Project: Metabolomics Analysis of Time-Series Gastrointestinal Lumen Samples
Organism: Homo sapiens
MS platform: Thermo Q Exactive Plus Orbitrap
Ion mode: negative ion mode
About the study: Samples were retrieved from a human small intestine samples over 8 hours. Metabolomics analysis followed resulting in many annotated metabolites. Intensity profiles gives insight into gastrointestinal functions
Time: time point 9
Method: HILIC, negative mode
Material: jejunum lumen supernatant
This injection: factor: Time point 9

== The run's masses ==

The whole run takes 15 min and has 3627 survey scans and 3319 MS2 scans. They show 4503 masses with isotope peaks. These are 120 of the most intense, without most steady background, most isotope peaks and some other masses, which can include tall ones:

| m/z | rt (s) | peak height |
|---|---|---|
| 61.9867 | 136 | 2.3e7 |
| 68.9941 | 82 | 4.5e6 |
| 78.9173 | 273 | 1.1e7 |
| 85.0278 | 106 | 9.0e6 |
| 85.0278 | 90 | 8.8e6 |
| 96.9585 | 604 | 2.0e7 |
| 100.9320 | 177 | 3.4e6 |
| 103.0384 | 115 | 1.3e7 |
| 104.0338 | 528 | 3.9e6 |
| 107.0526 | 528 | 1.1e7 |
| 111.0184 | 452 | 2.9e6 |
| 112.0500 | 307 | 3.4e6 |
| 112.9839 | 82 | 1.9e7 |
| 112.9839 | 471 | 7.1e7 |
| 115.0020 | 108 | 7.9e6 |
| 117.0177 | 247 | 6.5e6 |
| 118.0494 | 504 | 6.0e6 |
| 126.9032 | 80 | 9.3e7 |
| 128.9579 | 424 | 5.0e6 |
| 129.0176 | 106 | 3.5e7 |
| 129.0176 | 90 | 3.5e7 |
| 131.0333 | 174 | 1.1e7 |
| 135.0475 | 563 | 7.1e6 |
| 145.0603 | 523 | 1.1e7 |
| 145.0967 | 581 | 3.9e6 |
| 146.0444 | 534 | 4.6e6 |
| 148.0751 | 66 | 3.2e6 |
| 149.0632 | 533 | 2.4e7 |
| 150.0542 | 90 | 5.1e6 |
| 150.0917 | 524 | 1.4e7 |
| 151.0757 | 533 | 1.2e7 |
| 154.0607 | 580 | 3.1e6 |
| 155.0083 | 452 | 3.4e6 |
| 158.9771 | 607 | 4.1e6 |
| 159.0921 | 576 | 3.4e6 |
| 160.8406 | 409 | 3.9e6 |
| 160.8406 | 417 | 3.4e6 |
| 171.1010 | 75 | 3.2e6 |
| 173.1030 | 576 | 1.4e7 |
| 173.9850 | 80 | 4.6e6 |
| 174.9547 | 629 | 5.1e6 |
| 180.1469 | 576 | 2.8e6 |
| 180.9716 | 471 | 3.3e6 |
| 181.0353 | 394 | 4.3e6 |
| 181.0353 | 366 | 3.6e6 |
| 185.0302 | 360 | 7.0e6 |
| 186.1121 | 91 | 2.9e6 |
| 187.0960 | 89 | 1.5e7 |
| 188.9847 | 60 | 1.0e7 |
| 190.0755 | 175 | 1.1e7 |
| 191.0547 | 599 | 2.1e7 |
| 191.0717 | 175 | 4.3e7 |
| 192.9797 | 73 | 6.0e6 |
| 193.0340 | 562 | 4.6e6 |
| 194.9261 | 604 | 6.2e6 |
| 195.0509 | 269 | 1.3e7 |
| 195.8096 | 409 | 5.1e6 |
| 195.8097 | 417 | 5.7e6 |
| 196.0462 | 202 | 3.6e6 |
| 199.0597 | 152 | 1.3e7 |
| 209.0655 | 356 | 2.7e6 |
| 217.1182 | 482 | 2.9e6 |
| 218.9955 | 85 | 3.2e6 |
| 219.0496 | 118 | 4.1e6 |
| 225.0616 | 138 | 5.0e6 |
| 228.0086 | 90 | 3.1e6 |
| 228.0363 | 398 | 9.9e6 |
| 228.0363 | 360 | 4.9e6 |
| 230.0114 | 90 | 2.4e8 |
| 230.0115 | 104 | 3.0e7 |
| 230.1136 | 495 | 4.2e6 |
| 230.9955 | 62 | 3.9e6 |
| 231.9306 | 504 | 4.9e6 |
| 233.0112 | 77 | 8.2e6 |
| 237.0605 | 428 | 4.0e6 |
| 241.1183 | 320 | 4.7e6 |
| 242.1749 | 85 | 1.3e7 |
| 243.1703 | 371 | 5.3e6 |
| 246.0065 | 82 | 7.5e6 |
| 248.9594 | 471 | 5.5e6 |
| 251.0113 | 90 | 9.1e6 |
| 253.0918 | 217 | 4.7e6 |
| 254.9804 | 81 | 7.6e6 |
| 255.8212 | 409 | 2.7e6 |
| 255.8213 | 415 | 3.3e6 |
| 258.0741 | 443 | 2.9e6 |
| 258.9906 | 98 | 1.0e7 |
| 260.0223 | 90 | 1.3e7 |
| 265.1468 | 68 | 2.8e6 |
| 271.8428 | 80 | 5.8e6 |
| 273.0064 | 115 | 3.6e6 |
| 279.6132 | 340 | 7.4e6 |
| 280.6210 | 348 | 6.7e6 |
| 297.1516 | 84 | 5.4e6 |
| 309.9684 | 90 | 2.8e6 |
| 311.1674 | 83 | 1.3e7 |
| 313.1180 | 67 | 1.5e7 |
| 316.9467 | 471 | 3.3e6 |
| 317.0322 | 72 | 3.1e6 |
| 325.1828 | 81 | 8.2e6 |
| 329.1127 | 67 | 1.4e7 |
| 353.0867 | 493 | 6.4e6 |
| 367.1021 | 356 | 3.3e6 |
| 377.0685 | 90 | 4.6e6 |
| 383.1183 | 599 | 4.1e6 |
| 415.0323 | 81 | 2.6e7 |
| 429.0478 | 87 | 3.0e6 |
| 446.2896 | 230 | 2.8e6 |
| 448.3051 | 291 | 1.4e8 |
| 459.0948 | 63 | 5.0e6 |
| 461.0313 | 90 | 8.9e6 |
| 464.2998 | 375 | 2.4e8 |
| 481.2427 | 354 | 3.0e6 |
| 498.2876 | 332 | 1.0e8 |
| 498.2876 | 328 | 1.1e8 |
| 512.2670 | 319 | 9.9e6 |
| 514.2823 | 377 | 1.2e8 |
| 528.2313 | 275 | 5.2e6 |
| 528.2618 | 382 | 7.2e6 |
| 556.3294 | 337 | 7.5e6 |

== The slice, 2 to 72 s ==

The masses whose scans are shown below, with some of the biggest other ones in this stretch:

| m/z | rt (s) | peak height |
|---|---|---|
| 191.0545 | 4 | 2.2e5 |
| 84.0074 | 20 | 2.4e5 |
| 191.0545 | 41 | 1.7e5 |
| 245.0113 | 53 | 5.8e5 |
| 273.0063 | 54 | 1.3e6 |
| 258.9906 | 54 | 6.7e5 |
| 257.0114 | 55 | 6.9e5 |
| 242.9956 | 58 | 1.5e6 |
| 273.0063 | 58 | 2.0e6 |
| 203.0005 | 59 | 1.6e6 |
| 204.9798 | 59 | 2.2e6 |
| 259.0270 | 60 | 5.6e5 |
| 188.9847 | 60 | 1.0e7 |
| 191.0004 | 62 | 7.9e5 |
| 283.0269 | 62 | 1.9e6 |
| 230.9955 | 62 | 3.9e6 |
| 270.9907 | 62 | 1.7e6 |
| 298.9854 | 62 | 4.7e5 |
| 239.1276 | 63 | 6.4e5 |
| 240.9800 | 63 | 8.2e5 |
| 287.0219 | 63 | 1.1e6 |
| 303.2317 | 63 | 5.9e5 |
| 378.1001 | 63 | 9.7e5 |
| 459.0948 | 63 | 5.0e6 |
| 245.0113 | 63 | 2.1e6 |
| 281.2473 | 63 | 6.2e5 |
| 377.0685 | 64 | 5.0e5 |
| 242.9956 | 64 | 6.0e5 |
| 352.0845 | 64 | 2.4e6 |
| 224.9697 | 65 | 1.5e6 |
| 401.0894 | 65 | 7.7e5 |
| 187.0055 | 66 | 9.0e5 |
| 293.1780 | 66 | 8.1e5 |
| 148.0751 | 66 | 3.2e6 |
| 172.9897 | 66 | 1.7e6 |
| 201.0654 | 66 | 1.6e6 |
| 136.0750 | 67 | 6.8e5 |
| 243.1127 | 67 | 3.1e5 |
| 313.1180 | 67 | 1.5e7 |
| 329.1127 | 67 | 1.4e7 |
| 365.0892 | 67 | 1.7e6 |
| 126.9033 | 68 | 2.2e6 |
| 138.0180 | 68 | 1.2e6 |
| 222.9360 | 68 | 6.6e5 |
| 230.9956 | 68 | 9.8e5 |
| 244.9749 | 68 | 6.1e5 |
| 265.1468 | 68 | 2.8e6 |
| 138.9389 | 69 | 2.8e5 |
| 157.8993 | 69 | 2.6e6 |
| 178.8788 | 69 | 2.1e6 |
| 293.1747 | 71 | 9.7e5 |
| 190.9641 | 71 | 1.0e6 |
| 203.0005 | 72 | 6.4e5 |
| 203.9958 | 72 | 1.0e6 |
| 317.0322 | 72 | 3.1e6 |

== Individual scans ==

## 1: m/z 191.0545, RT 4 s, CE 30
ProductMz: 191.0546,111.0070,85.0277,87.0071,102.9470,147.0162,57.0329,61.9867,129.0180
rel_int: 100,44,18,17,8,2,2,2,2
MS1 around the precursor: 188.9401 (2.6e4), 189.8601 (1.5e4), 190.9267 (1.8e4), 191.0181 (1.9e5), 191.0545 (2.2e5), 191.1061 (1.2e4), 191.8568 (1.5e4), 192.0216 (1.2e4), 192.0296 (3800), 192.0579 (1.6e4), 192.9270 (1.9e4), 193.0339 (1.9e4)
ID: Composition C7H11O6-; not identified further. Class: Organooxygen compounds.
Fragment ions: 85.0277: C4H5O2- (C3H6O4 lost) | 87.0071: C3H3O3- (C4H8O3 lost) | 111.0070: C5H3O3- | 129.0180: C5H5O4- (C2H6O2 lost) | 191.0546: C7H11O6- precursor

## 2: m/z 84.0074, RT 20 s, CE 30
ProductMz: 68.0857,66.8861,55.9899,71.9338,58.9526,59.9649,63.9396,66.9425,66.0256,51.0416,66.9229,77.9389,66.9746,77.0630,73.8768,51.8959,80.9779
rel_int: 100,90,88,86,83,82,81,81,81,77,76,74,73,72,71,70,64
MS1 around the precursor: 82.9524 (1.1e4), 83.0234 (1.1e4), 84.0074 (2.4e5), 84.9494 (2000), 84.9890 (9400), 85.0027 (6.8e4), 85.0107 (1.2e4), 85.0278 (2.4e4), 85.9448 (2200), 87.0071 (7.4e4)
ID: Likely inorganic or metal-containing ion.

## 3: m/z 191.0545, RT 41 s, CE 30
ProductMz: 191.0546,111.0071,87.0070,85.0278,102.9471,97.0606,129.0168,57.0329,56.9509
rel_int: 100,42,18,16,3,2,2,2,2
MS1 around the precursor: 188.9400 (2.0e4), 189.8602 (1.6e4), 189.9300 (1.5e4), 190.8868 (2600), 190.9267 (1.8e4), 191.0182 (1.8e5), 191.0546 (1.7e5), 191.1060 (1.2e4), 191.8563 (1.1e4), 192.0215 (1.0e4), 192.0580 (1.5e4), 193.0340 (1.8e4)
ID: Composition C7H11O6-; not identified further.
Fragment ions: 85.0278: C4H5O2- (C3H6O4 lost) | 87.0070: C3H3O3- (C4H8O3 lost) | 111.0071: C5H3O3- | 191.0546: C7H11O6- precursor

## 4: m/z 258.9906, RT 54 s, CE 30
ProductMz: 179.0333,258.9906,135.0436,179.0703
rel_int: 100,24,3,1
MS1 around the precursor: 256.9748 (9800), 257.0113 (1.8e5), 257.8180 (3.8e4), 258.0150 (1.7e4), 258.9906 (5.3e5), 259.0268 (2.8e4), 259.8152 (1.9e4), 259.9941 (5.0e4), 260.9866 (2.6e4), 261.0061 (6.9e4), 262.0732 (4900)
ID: C9H7O7S-; most likely C9H8O7S as [M-H]-. No structure assigned.
Fragment ions: 179.0333: C9H7O4- (SO3 lost) | 258.9906: C9H7O7S- precursor
Structure candidates for C9H8O7S [M-H]-, most likely first: caffeic acid 3-sulfate, O=C(O)C=Cc1ccc(O)c(OS(=O)(=O)O)c1 17% | Caffeic acid 4-O-sulfate, O=C(O)C=Cc1ccc(OS(=O)(=O)O)c(O)c1 17% | other 66%

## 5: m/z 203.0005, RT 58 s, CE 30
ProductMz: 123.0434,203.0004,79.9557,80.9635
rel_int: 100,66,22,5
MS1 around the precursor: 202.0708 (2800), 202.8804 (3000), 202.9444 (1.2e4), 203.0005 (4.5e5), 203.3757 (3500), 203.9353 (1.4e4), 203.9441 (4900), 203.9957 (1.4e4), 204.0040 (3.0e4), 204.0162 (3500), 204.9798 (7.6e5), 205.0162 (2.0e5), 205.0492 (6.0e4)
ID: C7H7O5S-; most likely C7H8O5S as [M-H]-. No structure assigned. Class: Organic sulfuric acids and derivatives.
Fragment ions: 80.9635: HO3S- (C7H6O2 lost) | 123.0434: C7H7O2- (SO3 lost) | 203.0004: C7H7O5S- precursor

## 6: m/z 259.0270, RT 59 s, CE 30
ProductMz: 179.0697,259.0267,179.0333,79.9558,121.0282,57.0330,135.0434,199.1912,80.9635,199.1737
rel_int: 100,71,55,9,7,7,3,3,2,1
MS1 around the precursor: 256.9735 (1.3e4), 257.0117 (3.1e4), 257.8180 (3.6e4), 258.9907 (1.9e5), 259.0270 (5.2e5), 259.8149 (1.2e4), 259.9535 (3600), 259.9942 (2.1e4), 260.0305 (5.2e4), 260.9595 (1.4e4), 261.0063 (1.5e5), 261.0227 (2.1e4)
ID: C10H11O6S-; most likely C10H12O6S as [M-H]-. No structure assigned. Class: Organic sulfuric acids and derivatives.
Fragment ions: 57.0330: C3H5O- | 121.0282: C7H5O2- (C3H6O4S lost) | 179.0333: C9H7O4- (CH4O2S lost) | 179.0697: C10H11O3- (SO3 lost) | 259.0267: C10H11O6S- precursor
Structure candidates for C10H12O6S [M-H]-, most likely first: CC(=O)CCc1ccc(O)c(OS(=O)(=O)O)c1 (in silico) 13% | CC(=O)CCc1ccc(OS(=O)(=O)O)c(O)c1 (in silico) 10% | other 77%

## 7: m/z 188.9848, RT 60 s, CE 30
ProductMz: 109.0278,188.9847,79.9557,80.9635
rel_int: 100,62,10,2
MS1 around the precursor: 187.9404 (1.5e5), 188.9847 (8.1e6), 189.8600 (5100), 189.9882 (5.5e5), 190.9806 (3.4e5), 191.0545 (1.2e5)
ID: C6H5O5S-; most likely C6H6O5S as [M-H]-. No structure assigned.
Fragment ions: 109.0278: C6H5O2- (SO3 lost) | 188.9847: C6H5O5S- precursor
Structure candidates for C6H6O5S [M-H]-, most likely first: Pyrocatechol sulfate, O=S(=O)(O)Oc1ccccc1O 33% | Quinol sulfate, O=S(=O)(O)Oc1ccc(O)cc1 5% | other 62%

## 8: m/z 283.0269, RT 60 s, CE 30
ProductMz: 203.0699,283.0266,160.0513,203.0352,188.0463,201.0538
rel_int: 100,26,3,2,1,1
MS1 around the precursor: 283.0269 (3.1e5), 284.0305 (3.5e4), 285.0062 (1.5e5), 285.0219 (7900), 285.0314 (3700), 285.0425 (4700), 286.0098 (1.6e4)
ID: C12H11O6S-; most likely C12H12O6S as [M-H]-. No structure assigned.
Fragment ions: 203.0699: C12H11O3- (SO3 lost) | 283.0266: C12H11O6S- precursor

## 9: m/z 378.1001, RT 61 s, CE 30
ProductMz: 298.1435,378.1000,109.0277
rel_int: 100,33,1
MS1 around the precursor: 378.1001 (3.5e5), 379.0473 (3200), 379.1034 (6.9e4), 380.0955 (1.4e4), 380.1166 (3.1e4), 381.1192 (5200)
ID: C18H20NO6S-; most likely C18H21NO6S as [M-H]-. No structure assigned.
Fragment ions: 298.1435: C18H20NO3- (SO3 lost) | 378.1000: C18H20NO6S- precursor

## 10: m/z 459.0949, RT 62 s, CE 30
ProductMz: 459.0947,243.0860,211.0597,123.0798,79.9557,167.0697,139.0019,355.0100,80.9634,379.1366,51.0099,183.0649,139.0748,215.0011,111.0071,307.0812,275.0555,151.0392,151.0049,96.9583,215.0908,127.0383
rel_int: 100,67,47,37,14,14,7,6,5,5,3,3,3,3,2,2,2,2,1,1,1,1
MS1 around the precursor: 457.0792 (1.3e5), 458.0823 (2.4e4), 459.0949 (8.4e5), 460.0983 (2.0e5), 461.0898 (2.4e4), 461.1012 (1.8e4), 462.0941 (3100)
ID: C19H23O11S-; most likely C19H24O11S as [M-H]-. No structure assigned.
Fragment ions: 80.9634: HO3S- | 123.0798: C8H11O- | 167.0697: C9H11O3- | 183.0649: C9H11O4- | 211.0597: C10H11O5- | 243.0860: C11H15O6- | 355.0100: C14H11O9S- (C5H12O2 lost) | 379.1366: C19H23O8- (SO3 lost) | 459.0947: C19H23O11S- precursor

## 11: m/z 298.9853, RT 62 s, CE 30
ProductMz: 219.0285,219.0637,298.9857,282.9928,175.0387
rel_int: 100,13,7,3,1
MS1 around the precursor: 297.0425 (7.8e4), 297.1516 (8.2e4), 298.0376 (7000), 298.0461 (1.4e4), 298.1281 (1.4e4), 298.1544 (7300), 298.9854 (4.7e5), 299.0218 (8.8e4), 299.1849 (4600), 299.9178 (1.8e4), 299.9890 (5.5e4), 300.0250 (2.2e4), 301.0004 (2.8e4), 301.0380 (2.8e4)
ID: C11H7O8S-; most likely C11H8O8S as [M-H]-. No structure assigned.
Fragment ions: 219.0285: C11H7O5- (SO3 lost) | 298.9857: C11H7O8S- precursor

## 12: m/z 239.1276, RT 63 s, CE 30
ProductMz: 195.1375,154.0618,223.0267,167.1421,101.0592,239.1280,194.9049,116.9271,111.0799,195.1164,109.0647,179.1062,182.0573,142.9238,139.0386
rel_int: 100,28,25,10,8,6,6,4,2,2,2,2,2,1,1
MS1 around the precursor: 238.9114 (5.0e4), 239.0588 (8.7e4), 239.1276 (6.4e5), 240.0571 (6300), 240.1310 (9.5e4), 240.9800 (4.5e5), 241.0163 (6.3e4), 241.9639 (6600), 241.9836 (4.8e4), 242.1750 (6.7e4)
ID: C13H19O4-; most likely C13H20O4 as [M-H]-. No structure assigned.
Fragment ions: 101.0592: C5H9O2- (C8H10O2 lost) | 154.0618: C8H10O3-• | 167.1421: C11H19O- (C2O3 lost) | 195.1375: C12H19O2- (CO2 lost) | 239.1280: C13H19O4- precursor
Structure candidates for C13H20O4 [M-H]-, most likely first: CC(C)CC(=O)C1=C(O)C(CC(C)C)OC1=O 7% | CC(C)(C)C(=O)C1(O)OC(=O)C=C1C(C)(C)C (in silico) 7% | other 86%

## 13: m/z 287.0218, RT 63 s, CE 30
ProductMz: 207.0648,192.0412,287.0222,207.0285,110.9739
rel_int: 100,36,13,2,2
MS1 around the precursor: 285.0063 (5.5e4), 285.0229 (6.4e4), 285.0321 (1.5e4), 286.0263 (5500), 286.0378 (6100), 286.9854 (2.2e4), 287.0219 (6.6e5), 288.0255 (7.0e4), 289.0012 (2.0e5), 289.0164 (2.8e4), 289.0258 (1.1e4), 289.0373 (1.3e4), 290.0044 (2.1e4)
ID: C11H11O7S-; most likely C11H12O7S as [M-H]-. No structure assigned.
Fragment ions: 192.0412: C10H8O4-• | 207.0648: C11H11O4- (SO3 lost) | 287.0222: C11H11O7S- precursor

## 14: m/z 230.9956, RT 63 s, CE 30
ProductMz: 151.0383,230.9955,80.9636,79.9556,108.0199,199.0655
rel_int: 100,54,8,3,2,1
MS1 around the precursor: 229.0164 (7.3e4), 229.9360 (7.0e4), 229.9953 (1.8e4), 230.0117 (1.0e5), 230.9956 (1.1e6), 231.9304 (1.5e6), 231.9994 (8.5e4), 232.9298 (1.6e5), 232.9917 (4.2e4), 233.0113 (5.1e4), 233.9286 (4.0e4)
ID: C8H7O6S-; most likely C8H8O6S as [M-H]-. No structure assigned.
Fragment ions: 80.9636: HO3S- (C8H6O3 lost) | 151.0383: C8H7O3- (SO3 lost) | 230.9955: C8H7O6S- precursor
Structure candidates for C8H8O6S [M-H]-, most likely first: 2-[4-(sulfooxy)phenyl]acetic acid, O=C(O)Cc1ccc(OS(=O)(=O)O)cc1 19% | 3-Hydroxyphenylaceitic acid sulfate, O=C(O)Cc1cccc(OS(=O)(=O)O)c1 4% | other 77%

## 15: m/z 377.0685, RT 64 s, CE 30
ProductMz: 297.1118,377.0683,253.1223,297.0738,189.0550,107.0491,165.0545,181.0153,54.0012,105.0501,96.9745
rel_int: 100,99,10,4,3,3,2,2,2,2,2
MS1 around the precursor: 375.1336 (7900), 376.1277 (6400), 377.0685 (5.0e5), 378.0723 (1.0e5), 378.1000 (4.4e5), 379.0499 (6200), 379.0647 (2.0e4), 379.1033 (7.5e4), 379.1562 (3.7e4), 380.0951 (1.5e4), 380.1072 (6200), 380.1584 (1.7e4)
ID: C18H17O7S-; most likely C18H18O7S as [M-H]-. No structure assigned.
Fragment ions: 253.1223: C17H17O2- (CO5S lost) | 297.1118: C18H17O4- (SO3 lost) | 377.0683: C18H17O7S- precursor
Structure candidates for C18H18O7S [M-H]-, most likely first: Enterolactone 3''-sulfate, O=C1OCC(Cc2cccc(OS(=O)(=O)O)c2)C1Cc1cccc(O)c1 22% | Enterolactone 3'-sulfate, O=C1OCC(Cc2cccc(O)c2)C1Cc1cccc(OS(=O)(=O)O)c1 22% | other 56%

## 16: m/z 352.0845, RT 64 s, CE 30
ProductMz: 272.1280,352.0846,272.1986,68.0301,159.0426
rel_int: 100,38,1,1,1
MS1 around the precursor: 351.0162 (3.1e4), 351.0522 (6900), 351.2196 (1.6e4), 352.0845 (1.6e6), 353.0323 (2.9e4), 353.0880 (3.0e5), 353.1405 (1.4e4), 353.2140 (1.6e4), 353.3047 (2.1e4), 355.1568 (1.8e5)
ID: C16H18NO6S-; most likely C16H19NO6S as [M-H]-. No structure assigned.
Fragment ions: 272.1280: C16H18NO3- (SO3 lost) | 352.0846: C16H18NO6S- precursor

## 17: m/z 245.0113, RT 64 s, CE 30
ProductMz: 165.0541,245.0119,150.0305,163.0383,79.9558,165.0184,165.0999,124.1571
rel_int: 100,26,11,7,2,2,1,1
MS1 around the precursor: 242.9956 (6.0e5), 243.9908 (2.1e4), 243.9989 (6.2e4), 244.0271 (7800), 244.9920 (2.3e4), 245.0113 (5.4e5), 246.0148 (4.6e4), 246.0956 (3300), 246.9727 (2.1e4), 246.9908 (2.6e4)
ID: C9H9O6S-; most likely C9H10O6S as [M-H]-. No structure assigned.
Fragment ions: 150.0305: C8H6O3-• | 163.0383: C9H7O3- (H2O3S lost) | 165.0541: C9H9O3- (SO3 lost) | 245.0119: C9H9O6S- precursor
Structure candidates for C9H10O6S [M-H]-, most likely first: Paeonol sulfate, COc1ccc(C(C)=O)c(OS(=O)(=O)O)c1 12% | other 88%

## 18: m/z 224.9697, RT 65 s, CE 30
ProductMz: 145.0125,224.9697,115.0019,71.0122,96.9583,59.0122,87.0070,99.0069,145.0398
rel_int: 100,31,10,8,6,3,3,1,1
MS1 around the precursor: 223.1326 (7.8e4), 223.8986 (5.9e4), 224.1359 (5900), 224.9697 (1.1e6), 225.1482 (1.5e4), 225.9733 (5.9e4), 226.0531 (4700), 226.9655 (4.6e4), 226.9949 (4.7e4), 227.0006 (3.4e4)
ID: C5H5O8S-; most likely C5H6O8S as [M-H]-. No structure assigned.
Fragment ions: 71.0122: C3H3O2- (C2H2O6S lost) | 96.9583: HO4S- (C5H4O4 lost) | 115.0019: C4H3O4- (CH2O4S lost) | 145.0125: C5H5O5- (SO3 lost) | 224.9697: C5H5O8S- precursor
Structure candidates for C5H6O8S [M-H]-, most likely first: O=C1OC(CO)C(O)=C1OS(=O)(=O)O (in silico) 11% | O=C1OC(CO)C(OS(=O)(=O)O)=C1O (in silico) 6% | other 83%

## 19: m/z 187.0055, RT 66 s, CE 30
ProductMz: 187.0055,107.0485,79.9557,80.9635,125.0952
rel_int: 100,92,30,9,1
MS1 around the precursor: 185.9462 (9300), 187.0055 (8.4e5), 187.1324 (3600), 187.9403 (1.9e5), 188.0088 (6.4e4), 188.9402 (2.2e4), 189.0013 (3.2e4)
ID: C7H7O4S-; most likely C7H8O4S as [M-H]-. No structure assigned. Class: Organic sulfuric acids and derivatives.
Fragment ions: 80.9635: HO3S- (C7H6O lost) | 107.0485: C7H7O- (SO3 lost) | 187.0055: C7H7O4S- precursor
Structure candidates for C7H8O4S [M-H]-, most likely first: p-Cresol sulfate, Cc1ccc(OS(=O)(=O)O)cc1 37% | o-cresol sulfate, Cc1ccccc1OS(=O)(=O)O 5% | other 58%

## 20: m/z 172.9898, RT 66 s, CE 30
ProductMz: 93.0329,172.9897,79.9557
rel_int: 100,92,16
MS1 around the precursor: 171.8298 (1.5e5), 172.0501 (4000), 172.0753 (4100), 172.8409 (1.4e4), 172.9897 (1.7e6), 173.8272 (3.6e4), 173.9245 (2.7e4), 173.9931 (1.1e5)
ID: [M-H]- of C6H6O4S: Phenylsulfate, O=S(=O)(O)Oc1ccccc1. Class: Organic sulfuric acids and derivatives.
Fragment ions: 93.0329: C6H5O- (SO3 lost) | 172.9897: C6H5O4S- precursor
Structure candidates for C6H6O4S [M-H]-, most likely first: Phenylsulfate, O=S(=O)(O)Oc1ccccc1 91% | other 9%

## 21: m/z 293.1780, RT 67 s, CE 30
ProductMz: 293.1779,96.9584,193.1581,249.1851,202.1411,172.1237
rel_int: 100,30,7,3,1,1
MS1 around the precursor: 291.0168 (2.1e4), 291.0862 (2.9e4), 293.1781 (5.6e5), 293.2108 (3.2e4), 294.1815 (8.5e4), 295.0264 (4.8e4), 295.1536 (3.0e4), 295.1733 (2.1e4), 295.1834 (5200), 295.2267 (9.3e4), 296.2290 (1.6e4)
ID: C14H29O4S-; most likely C14H30O4S as [M-H]-. No structure assigned. Class: Organic sulfuric acids and derivatives.
Fragment ions: 96.9584: HO4S- (C14H28 lost) | 193.1581: C13H21O- | 293.1779: C14H29O4S- precursor
Structure candidates for C14H30O4S [M-H]-, most likely first: sodium-tetradecyl-sulfate, CCCCC(CC)CCC(CC(C)C)OS(=O)(=O)O 43% | Myristyl sulfate, CCCCCCCCCCCCCCOS(=O)(=O)O 31% | other 26%

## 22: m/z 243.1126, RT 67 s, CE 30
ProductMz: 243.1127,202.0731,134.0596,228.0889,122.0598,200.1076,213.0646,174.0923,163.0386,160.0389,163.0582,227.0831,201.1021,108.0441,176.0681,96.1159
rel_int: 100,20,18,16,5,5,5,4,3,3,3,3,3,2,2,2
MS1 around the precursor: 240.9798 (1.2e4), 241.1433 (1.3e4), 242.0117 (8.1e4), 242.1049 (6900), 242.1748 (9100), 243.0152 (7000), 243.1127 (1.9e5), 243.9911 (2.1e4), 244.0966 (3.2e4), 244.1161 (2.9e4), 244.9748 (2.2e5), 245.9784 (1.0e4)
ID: Composition C14H15N2O2-; not identified further.
Fragment ions: 108.0441: C6H6NO- (C8H9NO lost) | 122.0598: C7H8NO- (C7H7NO lost) | 134.0596: C8H8NO- (C6H7NO lost) | 160.0389: C9H6NO2- (C5H9N lost) | 201.1021: C12H13N2O- (C2H2O lost) | 202.0731: C11H10N2O2-• | 213.0646: C12H9N2O2- (C2H6 lost) | 228.0889: C13H12N2O2-• | 243.1127: C14H15N2O2- precursor

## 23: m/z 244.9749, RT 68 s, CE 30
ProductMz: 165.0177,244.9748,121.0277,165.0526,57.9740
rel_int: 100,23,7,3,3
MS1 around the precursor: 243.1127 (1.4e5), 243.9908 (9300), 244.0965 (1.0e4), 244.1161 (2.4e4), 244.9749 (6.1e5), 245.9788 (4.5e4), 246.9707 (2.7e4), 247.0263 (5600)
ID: C8H5O7S-; most likely C8H6O7S as [M-H]-. No structure assigned.
Fragment ions: 121.0277: C7H5O2- (CO5S lost) | 165.0177: C8H5O4- (SO3 lost) | 244.9748: C8H5O7S- precursor
Structure candidates for C8H6O7S [M-H]-, most likely first: 3-sulfooxycarbonylbenzoic acid, O=C(O)c1cccc(C(=O)OS(=O)(=O)O)c1 6% | O=Cc1cc(OS(=O)(=O)O)cc(C(=O)O)c1 (in silico) 4% | 4-sulfooxycarbonylbenzoic acid, O=C(O)c1ccc(C(=O)OS(=O)(=O)O)cc1 3% | O=Cc1ccc(OS(=O)(=O)O)c(C(=O)O)c1 (in silico) 3% | other 84%

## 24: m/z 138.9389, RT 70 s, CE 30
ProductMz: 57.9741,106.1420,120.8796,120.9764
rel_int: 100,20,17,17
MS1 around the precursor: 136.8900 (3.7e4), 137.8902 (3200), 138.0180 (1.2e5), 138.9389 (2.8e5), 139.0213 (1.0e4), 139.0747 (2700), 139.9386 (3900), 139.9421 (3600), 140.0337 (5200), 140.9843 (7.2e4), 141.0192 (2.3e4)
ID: Likely inorganic or metal-containing ion.

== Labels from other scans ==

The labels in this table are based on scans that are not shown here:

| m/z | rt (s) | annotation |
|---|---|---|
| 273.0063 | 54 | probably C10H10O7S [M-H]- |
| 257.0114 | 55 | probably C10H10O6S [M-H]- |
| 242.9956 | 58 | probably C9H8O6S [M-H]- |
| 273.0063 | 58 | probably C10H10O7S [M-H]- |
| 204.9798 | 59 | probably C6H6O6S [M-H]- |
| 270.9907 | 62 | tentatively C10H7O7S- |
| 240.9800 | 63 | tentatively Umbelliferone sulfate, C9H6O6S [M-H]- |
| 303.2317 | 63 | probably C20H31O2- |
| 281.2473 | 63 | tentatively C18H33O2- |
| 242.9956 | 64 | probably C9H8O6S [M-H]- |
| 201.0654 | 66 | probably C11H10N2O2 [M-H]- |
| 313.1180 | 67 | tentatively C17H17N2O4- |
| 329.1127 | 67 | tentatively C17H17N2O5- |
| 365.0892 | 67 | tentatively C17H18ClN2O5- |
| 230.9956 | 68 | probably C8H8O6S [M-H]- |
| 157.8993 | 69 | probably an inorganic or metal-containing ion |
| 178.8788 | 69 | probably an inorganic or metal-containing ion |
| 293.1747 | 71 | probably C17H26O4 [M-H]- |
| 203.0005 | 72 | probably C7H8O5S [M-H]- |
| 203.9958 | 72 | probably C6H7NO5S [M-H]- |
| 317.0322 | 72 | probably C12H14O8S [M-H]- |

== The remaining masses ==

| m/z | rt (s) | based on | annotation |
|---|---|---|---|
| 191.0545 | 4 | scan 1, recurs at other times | C7H11O6- (perhaps background, or a peak's tail) |
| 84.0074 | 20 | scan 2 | probably an inorganic or metal-containing ion |
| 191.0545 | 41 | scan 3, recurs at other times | C7H11O6- (perhaps background, or a peak's tail) |
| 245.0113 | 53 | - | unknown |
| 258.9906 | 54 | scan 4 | probably C9H8O7S [M-H]- |
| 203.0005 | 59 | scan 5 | probably C7H8O5S [M-H]- |
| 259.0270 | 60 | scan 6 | probably C10H12O6S [M-H]- |
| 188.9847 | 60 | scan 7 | probably C6H6O5S [M-H]- |
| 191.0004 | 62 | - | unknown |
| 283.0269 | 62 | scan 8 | probably C12H12O6S [M-H]- |
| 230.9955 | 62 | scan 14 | probably C8H8O6S [M-H]- |
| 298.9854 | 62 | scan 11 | probably C11H8O8S [M-H]- |
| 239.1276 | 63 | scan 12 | probably C13H20O4 [M-H]- |
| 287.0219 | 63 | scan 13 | probably C11H12O7S [M-H]- |
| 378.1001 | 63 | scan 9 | probably C18H21NO6S [M-H]- |
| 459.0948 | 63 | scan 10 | probably C19H24O11S [M-H]- |
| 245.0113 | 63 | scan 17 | probably C9H10O6S [M-H]- |
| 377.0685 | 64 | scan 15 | probably C18H18O7S [M-H]- |
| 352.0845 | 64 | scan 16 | probably C16H19NO6S [M-H]- |
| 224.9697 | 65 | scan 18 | probably C5H6O8S [M-H]- |
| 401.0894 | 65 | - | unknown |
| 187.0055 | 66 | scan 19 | probably C7H8O4S [M-H]- |
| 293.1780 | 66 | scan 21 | probably C14H30O4S [M-H]- |
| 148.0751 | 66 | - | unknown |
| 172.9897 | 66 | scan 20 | Phenylsulfate, C6H6O4S [M-H]- |
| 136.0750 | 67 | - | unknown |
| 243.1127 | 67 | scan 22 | C14H15N2O2- |
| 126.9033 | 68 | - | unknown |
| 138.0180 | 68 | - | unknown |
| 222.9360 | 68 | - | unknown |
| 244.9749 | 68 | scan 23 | probably C8H6O7S [M-H]- |
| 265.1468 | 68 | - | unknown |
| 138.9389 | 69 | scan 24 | probably an inorganic or metal-containing ion |
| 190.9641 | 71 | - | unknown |